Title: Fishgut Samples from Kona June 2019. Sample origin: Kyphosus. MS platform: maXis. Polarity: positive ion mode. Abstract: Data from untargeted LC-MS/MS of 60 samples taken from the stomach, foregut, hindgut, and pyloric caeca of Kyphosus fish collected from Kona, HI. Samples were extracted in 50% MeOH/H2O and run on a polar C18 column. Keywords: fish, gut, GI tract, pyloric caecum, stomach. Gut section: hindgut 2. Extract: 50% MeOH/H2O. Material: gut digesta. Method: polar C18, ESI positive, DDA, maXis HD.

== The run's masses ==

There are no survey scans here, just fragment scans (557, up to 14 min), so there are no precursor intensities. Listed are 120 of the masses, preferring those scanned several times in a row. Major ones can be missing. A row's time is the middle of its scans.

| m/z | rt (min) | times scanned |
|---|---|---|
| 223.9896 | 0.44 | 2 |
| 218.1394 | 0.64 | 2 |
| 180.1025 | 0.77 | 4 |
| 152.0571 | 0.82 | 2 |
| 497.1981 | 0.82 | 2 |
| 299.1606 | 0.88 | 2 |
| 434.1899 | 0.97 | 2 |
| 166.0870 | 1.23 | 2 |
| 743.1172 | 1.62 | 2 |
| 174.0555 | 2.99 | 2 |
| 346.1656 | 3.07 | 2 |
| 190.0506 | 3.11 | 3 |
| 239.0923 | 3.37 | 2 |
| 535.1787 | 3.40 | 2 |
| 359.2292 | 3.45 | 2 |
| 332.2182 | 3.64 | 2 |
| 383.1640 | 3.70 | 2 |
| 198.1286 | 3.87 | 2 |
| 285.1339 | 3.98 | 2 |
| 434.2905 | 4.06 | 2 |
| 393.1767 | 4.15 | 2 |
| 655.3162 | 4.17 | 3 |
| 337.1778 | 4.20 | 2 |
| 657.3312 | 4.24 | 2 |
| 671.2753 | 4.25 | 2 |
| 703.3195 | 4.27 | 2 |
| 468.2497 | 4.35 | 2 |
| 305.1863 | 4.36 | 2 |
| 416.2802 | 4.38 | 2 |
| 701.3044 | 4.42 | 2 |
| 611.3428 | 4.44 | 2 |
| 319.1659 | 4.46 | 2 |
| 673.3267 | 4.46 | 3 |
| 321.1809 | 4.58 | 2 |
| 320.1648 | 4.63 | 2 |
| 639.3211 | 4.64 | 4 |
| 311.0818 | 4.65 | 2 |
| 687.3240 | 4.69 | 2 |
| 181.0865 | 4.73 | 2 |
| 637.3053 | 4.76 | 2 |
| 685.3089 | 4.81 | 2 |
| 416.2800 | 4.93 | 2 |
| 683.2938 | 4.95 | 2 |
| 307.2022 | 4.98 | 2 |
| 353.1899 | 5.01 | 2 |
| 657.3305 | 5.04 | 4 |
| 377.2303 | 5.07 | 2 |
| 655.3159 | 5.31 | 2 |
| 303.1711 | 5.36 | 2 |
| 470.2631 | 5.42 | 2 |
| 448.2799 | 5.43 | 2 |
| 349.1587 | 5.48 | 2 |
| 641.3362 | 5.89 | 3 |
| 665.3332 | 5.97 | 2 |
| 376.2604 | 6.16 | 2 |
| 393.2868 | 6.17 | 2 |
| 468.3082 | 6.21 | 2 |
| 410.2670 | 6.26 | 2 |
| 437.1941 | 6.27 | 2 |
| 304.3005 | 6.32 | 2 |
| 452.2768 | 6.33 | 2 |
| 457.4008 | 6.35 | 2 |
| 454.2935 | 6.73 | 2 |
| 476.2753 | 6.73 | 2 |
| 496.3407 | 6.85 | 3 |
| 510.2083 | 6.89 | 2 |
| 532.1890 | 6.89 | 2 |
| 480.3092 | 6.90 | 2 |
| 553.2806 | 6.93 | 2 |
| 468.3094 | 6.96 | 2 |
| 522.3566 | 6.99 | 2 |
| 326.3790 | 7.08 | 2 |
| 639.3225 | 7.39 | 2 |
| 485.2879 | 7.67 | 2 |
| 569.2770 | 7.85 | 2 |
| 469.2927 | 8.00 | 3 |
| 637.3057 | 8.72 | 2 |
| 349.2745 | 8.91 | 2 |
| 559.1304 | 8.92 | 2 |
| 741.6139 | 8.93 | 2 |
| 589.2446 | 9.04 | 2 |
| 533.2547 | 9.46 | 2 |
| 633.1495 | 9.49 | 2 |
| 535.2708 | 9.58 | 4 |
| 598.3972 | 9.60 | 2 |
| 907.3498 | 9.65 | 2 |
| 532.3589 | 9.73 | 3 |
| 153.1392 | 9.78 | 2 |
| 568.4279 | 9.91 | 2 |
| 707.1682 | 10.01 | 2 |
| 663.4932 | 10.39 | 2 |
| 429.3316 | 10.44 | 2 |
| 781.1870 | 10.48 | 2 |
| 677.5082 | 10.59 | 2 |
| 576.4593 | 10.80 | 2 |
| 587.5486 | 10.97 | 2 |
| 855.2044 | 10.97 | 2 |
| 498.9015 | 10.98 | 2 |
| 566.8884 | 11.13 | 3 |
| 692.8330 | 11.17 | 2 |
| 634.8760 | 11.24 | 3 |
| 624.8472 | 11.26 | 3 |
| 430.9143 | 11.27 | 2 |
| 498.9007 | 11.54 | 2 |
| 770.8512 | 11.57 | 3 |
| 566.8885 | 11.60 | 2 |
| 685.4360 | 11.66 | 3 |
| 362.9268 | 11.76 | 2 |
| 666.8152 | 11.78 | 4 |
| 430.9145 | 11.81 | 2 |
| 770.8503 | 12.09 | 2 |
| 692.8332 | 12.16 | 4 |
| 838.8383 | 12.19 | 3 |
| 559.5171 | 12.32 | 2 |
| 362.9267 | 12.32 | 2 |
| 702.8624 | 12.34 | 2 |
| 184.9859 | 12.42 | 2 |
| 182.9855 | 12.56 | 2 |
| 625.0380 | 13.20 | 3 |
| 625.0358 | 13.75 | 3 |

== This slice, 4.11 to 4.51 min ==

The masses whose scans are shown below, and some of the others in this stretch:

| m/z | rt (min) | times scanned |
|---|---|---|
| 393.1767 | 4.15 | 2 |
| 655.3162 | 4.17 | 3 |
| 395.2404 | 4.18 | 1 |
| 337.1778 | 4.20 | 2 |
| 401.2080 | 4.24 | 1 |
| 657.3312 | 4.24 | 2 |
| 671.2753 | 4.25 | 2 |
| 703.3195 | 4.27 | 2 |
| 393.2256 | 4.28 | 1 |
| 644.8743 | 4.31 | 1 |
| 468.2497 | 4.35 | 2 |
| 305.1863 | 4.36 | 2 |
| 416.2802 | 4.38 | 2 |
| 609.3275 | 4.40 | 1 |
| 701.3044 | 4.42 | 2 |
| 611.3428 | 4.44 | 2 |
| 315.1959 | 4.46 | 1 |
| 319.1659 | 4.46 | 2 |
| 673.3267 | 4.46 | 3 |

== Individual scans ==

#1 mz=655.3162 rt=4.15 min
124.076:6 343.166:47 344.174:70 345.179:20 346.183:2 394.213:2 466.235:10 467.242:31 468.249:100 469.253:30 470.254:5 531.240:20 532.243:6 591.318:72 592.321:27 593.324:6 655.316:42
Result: Best ion formula, uncertain: C34H47N4O7S+. (p = 0.57).
Peak assignments: 124.076 C7H10NO+; 344.174 C13H30NO7S+; 468.249 C26H34N3O5+; 591.318 C33H43N4O6+; 655.316 C34H47N4O7S+ (precursor)

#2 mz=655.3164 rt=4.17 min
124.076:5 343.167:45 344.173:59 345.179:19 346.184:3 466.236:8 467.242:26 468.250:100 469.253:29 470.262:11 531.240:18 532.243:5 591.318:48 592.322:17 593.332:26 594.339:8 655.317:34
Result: Best ion formula, uncertain: C34H47N4O7S+. (p = 0.57).
Peak assignments: 124.076 C7H10NO+; 468.250 C26H34N3O5+; 591.318 C33H43N4O6+; 593.332 C33H45N4O6+; 655.317 C34H47N4O7S+ (precursor)

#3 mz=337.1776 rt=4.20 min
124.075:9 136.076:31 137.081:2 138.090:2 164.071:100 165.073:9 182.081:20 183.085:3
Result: Best ion formula, uncertain: C17H25N2O5+. (p = 0.54).
Peak assignments: 124.075 C7H10NO+; 136.076 C8H10NO+; 164.071 C9H10NO2+; 182.081 C9H12NO3+

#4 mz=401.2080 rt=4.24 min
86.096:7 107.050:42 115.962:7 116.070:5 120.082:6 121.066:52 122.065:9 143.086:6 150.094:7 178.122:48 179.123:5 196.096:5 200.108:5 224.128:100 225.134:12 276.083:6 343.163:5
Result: Ion C22H29N2O5+, likely [M+H]+ of C22H28N2O5; structure open. (p = 0.75).
Peak assignments: 86.096 C5H12N+; 107.050 C7H7O+; 116.070 C5H10NO2+; 120.082 C8H10N+; 121.066 C8H9O+; 143.086 C11H11+; 178.122 C11H16NO+; 196.096 C10H14NO3+; 200.108 C13H14NO+; 224.128 C12H18NO3+

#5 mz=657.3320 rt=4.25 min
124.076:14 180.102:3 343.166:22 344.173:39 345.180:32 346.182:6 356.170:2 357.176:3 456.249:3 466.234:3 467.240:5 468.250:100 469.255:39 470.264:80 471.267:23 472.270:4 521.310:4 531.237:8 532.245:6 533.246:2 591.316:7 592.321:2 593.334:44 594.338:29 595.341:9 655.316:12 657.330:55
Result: Tentative formulas, best first: C40H46N2NaO5+ 0.27.

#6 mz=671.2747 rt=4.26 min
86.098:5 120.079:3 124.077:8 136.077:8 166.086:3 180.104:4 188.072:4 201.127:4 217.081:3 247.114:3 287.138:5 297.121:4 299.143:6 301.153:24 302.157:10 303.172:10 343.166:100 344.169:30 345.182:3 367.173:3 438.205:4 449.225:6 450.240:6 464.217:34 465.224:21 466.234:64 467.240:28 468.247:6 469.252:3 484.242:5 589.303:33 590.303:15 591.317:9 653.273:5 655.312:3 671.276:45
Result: Low-mass fragments fit 136.077 C8H10NO+, 124.077 C7H10NO+.

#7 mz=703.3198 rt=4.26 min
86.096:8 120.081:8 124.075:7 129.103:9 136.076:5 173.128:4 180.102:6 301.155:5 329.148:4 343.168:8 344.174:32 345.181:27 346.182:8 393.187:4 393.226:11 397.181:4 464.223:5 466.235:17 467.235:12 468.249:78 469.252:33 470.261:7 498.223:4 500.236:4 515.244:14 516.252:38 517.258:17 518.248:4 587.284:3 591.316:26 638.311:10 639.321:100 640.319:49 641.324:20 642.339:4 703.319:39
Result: Low-mass fragments fit 120.081 C8H10N+, 86.096 C5H12N+.

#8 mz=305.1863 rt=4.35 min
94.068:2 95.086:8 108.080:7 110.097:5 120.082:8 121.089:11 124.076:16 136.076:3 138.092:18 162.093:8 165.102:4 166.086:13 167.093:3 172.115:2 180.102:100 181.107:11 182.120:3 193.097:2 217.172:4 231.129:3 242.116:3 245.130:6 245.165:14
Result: The ion is C17H25N2O3+. (p = 0.98).
Peak assignments: 95.086 C7H11+; 108.080 C7H10N+; 110.097 C7H12N+; 120.082 C8H10N+; 121.089 C8H11N+•; 124.076 C7H10NO+; 138.092 C8H12NO+; 162.093 C10H12NO+; 166.086 C9H12NO2+; 180.102 C10H14NO2+; 245.130 C14H17N2O2+; 245.165 C15H21N2O+

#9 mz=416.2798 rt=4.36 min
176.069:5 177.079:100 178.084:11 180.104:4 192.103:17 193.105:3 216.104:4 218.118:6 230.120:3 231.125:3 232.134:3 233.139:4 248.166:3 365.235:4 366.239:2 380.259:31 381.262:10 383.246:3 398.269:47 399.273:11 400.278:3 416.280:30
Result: The ion is C25H38NO4+. (p = 0.99).
Peak assignments: 177.079 C10H11NO2+•; 192.103 C11H14NO2+; 218.118 C13H16NO2+; 380.259 C25H34NO2+; 398.269 C25H36NO3+; 416.280 C25H38NO4+ (precursor)

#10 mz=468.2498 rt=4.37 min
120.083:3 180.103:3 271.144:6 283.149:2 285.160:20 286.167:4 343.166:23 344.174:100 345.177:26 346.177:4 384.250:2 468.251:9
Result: Best ion formula, uncertain: C26H34N3O5+. Possibly formed in the source. (p = 0.88).
Peak assignments: 271.144 C16H19N2O2+; 285.160 C17H21N2O2+; 286.167 C14H24NO5+; 343.166 C19H23N2O4+; 344.174 C19H24N2O4+•; 468.251 C26H34N3O5+ (precursor)

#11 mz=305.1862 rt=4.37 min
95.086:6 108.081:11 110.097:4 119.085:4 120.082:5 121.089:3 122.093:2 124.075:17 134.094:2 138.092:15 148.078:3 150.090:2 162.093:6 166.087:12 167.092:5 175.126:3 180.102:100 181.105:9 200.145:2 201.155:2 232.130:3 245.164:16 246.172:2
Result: The ion is C17H25N2O3+. (p = 0.98).
Peak assignments: 95.086 C7H11+; 108.081 C7H10N+; 119.085 C9H11+; 120.082 C8H10N+; 124.075 C7H10NO+; 138.092 C8H12NO+; 162.093 C10H12NO+; 166.087 C9H12NO2+; 180.102 C10H14NO2+; 245.164 C15H21N2O+

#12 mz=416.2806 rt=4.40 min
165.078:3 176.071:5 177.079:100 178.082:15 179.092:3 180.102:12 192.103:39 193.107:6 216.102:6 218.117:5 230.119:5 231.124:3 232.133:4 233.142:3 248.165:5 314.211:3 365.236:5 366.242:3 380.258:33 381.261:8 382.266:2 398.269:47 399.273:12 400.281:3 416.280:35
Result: The ion is C25H38NO4+. (p = 0.99).
Peak assignments: 176.071 C10H10NO2+; 177.079 C10H11NO2+•; 180.102 C10H14NO2+; 192.103 C11H14NO2+; 216.102 C13H14NO2+; 218.117 C13H16NO2+; 230.119 C14H16NO2+; 248.165 C15H22NO2+; 380.258 C25H34NO2+; 398.269 C25H36NO3+; 416.280 C25H38NO4+ (precursor)

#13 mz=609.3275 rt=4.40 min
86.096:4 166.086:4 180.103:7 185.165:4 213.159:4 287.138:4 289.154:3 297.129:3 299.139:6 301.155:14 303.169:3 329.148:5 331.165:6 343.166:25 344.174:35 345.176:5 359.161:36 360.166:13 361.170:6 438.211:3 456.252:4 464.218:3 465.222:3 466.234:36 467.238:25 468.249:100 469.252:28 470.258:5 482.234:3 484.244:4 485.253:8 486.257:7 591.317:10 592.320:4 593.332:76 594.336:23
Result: Ion C33H45N4O7+, likely [M+H]+ of C33H44N4O7; structure open. (p = 0.94). Class: Tetrapyrroles and derivatives.
Peak assignments: 86.096 C5H12N+; 180.103 C10H14NO2+; 299.139 C17H19N2O3+; 301.155 C17H21N2O3+; 331.165 C18H23N2O4+; 343.166 C19H23N2O4+; 344.174 C19H24N2O4+•; 359.161 C19H23N2O5+; 466.234 C26H32N3O5+; 468.249 C26H34N3O5+; 484.244 C26H34N3O6+; 485.253 C28H37O7+; 591.317 C33H43N4O6+
Candidates for C33H44N4O7 [M+H]+, with the chance of each: 15% C=CC1=C(C)C(Cc2[nH]c(Cc3[nH]c(CC4NC(=O)C(C)C4CCO)c(C)c3CCC(=O)O)c(CCC(=O)O)c2C)NC1=O; 3% C=CC1=C(C)C(C(O)C2NC(=Cc3[nH]c(CC4NC(=O)C(C)C4CC)c(C)c3CCC(=O)O)C(CCC(=O)O)=C2C)NC1=O (in silico); 82% not listed

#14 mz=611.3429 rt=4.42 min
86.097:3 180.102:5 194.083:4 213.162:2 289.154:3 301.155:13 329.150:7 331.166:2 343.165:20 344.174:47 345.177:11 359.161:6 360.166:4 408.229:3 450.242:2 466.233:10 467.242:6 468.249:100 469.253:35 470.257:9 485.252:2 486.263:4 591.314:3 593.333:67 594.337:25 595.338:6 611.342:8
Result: Ion C33H47N4O7+, likely [M+H]+ of C33H46N4O7; structure open. (p = 0.99). Class: Tetrapyrroles and derivatives.
Peak assignments: 180.102 C10H14NO2+; 194.083 C10H12NO3+; 301.155 C17H21N2O3+; 329.150 C18H21N2O4+; 343.165 C19H23N2O4+; 344.174 C19H24N2O4+•; 359.161 C19H23N2O5+; 466.233 C26H32N3O5+; 467.242 C28H35O6+; 468.249 C26H34N3O5+; 593.333 C33H45N4O6+; 611.342 C33H47N4O7+ (precursor)
Candidates for C33H46N4O7 [M+H]+, with the chance of each: 6% CCC1C(C=C2NC(Cc3[nH]c(CC4NC(=O)C(C(C)O)=C4C)c(C)c3CCC(=O)O)=C(CCC(=O)O)C2C)NC(=O)C1C; 6% CC=C1C(O)NC(Cc2[nH]c(C=c3[nH]c(=C(O)C4NC(=O)C(C)C4CC)c(C)c3CCC(=O)O)c(CCC(=O)O)c2C)C1C; 88% not listed

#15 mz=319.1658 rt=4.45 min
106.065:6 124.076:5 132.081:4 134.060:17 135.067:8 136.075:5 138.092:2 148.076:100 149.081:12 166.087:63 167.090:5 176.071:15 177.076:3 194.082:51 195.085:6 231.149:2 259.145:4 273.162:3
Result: Ion C17H23N2O4+, likely [M+H]+ of C17H22N2O4; structure open. (p = 0.88).
Peak assignments: 106.065 C7H8N+; 124.076 C7H10NO+; 132.081 C9H10N+; 134.060 C8H8NO+; 136.075 C8H10NO+; 148.076 C9H10NO+; 166.087 C9H12NO2+; 176.071 C10H10NO2+; 194.082 C10H12NO3+

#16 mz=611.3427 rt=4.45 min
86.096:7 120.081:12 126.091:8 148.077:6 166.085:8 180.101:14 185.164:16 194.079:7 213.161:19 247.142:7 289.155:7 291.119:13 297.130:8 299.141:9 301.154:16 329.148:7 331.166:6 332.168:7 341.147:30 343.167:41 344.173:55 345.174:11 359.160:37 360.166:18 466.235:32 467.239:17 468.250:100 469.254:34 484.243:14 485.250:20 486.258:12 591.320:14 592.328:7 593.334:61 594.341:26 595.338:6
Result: Ion C33H47N4O7+, likely [M+H]+ of C33H46N4O7; structure open. (p = 0.93).
Peak assignments: 86.096 C5H12N+; 120.081 C8H10N+; 126.091 C7H12NO+; 148.077 C9H10NO+; 180.101 C8H12N4O+•; 185.164 C10H21N2O+; 213.161 C11H21N2O2+; 289.155 C16H21N2O3+; 297.130 C22H17O+; 299.141 C17H19N2O3+; 331.166 C18H23N2O4+; 341.147 C14H21N4O6+; 343.167 C19H23N2O4+; 359.160 C19H23N2O5+; 466.235 C26H32N3O5+; 468.250 C26H34N3O5+; 484.243 C26H34N3O6+; 485.250 C26H35N3O6+•; 486.258 C26H36N3O6+; 593.334 C33H45N4O6+; 594.341 C33H46N4O6+•
Candidates for C33H46N4O7 [M+H]+, with the chance of each: 6% CCC1C(C=C2NC(Cc3[nH]c(CC4NC(=O)C(C(C)O)=C4C)c(C)c3CCC(=O)O)=C(CCC(=O)O)C2C)NC(=O)C1C; 6% CC=C1C(O)NC(Cc2[nH]c(C=c3[nH]c(=C(O)C4NC(=O)C(C)C4CC)c(C)c3CCC(=O)O)c(CCC(=O)O)c2C)C1C; 88% not listed

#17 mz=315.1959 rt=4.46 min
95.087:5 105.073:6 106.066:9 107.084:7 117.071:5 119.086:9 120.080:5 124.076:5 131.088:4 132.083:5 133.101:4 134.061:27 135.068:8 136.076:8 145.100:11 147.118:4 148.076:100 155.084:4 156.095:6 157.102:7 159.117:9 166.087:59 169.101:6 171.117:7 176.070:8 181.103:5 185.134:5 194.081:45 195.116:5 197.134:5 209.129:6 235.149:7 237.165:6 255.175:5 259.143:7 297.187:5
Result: Low-mass fragments fit 171.117 C13H15+, 169.101 C13H13+, 159.117 C12H15+, 157.102 C12H13+, 120.080 C8H10N+, 119.086 C9H11+, 106.066 C7H8N+.

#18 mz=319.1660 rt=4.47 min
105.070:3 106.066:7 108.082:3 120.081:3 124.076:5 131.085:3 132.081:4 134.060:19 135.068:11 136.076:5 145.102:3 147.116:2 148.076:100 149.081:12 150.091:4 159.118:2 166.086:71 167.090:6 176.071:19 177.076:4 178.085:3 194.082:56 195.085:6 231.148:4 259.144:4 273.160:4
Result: Ion C17H23N2O4+, likely [M+H]+ of C17H22N2O4; structure open. (p = 0.87).
Peak assignments: 106.066 C7H8N+; 124.076 C7H10NO+; 132.081 C9H10N+; 134.060 C8H8NO+; 135.068 C8H9NO+•; 136.076 C8H10NO+; 148.076 C9H10NO+; 166.086 C9H12NO2+; 176.071 C10H10NO2+; 194.082 C10H12NO3+; 273.160 C16H21N2O2+

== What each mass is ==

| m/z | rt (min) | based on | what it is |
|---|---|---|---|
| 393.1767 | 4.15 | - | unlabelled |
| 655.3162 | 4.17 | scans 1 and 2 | tentatively C34H47N4O7S+ |
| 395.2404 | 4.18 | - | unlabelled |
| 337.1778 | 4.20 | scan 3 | tentatively C17H25N2O5+ |
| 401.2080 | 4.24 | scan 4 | probably C22H28N2O5 [M+H]+ |
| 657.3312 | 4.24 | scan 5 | unlabelled |
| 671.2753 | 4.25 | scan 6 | unlabelled |
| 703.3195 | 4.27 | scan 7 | unlabelled |
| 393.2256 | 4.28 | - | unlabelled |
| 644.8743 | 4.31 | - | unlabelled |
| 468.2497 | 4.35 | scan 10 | tentatively C26H34N3O5+ |
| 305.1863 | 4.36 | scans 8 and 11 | C17H25N2O3+ |
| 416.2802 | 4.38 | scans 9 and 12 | C25H38NO4+ |
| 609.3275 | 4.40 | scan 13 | probably C33H44N4O7 [M+H]+ |
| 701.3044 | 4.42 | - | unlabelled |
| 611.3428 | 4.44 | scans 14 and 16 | probably C33H46N4O7 [M+H]+ |
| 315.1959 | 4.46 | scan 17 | unlabelled |
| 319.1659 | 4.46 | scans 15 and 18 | probably C17H22N2O4 [M+H]+ |
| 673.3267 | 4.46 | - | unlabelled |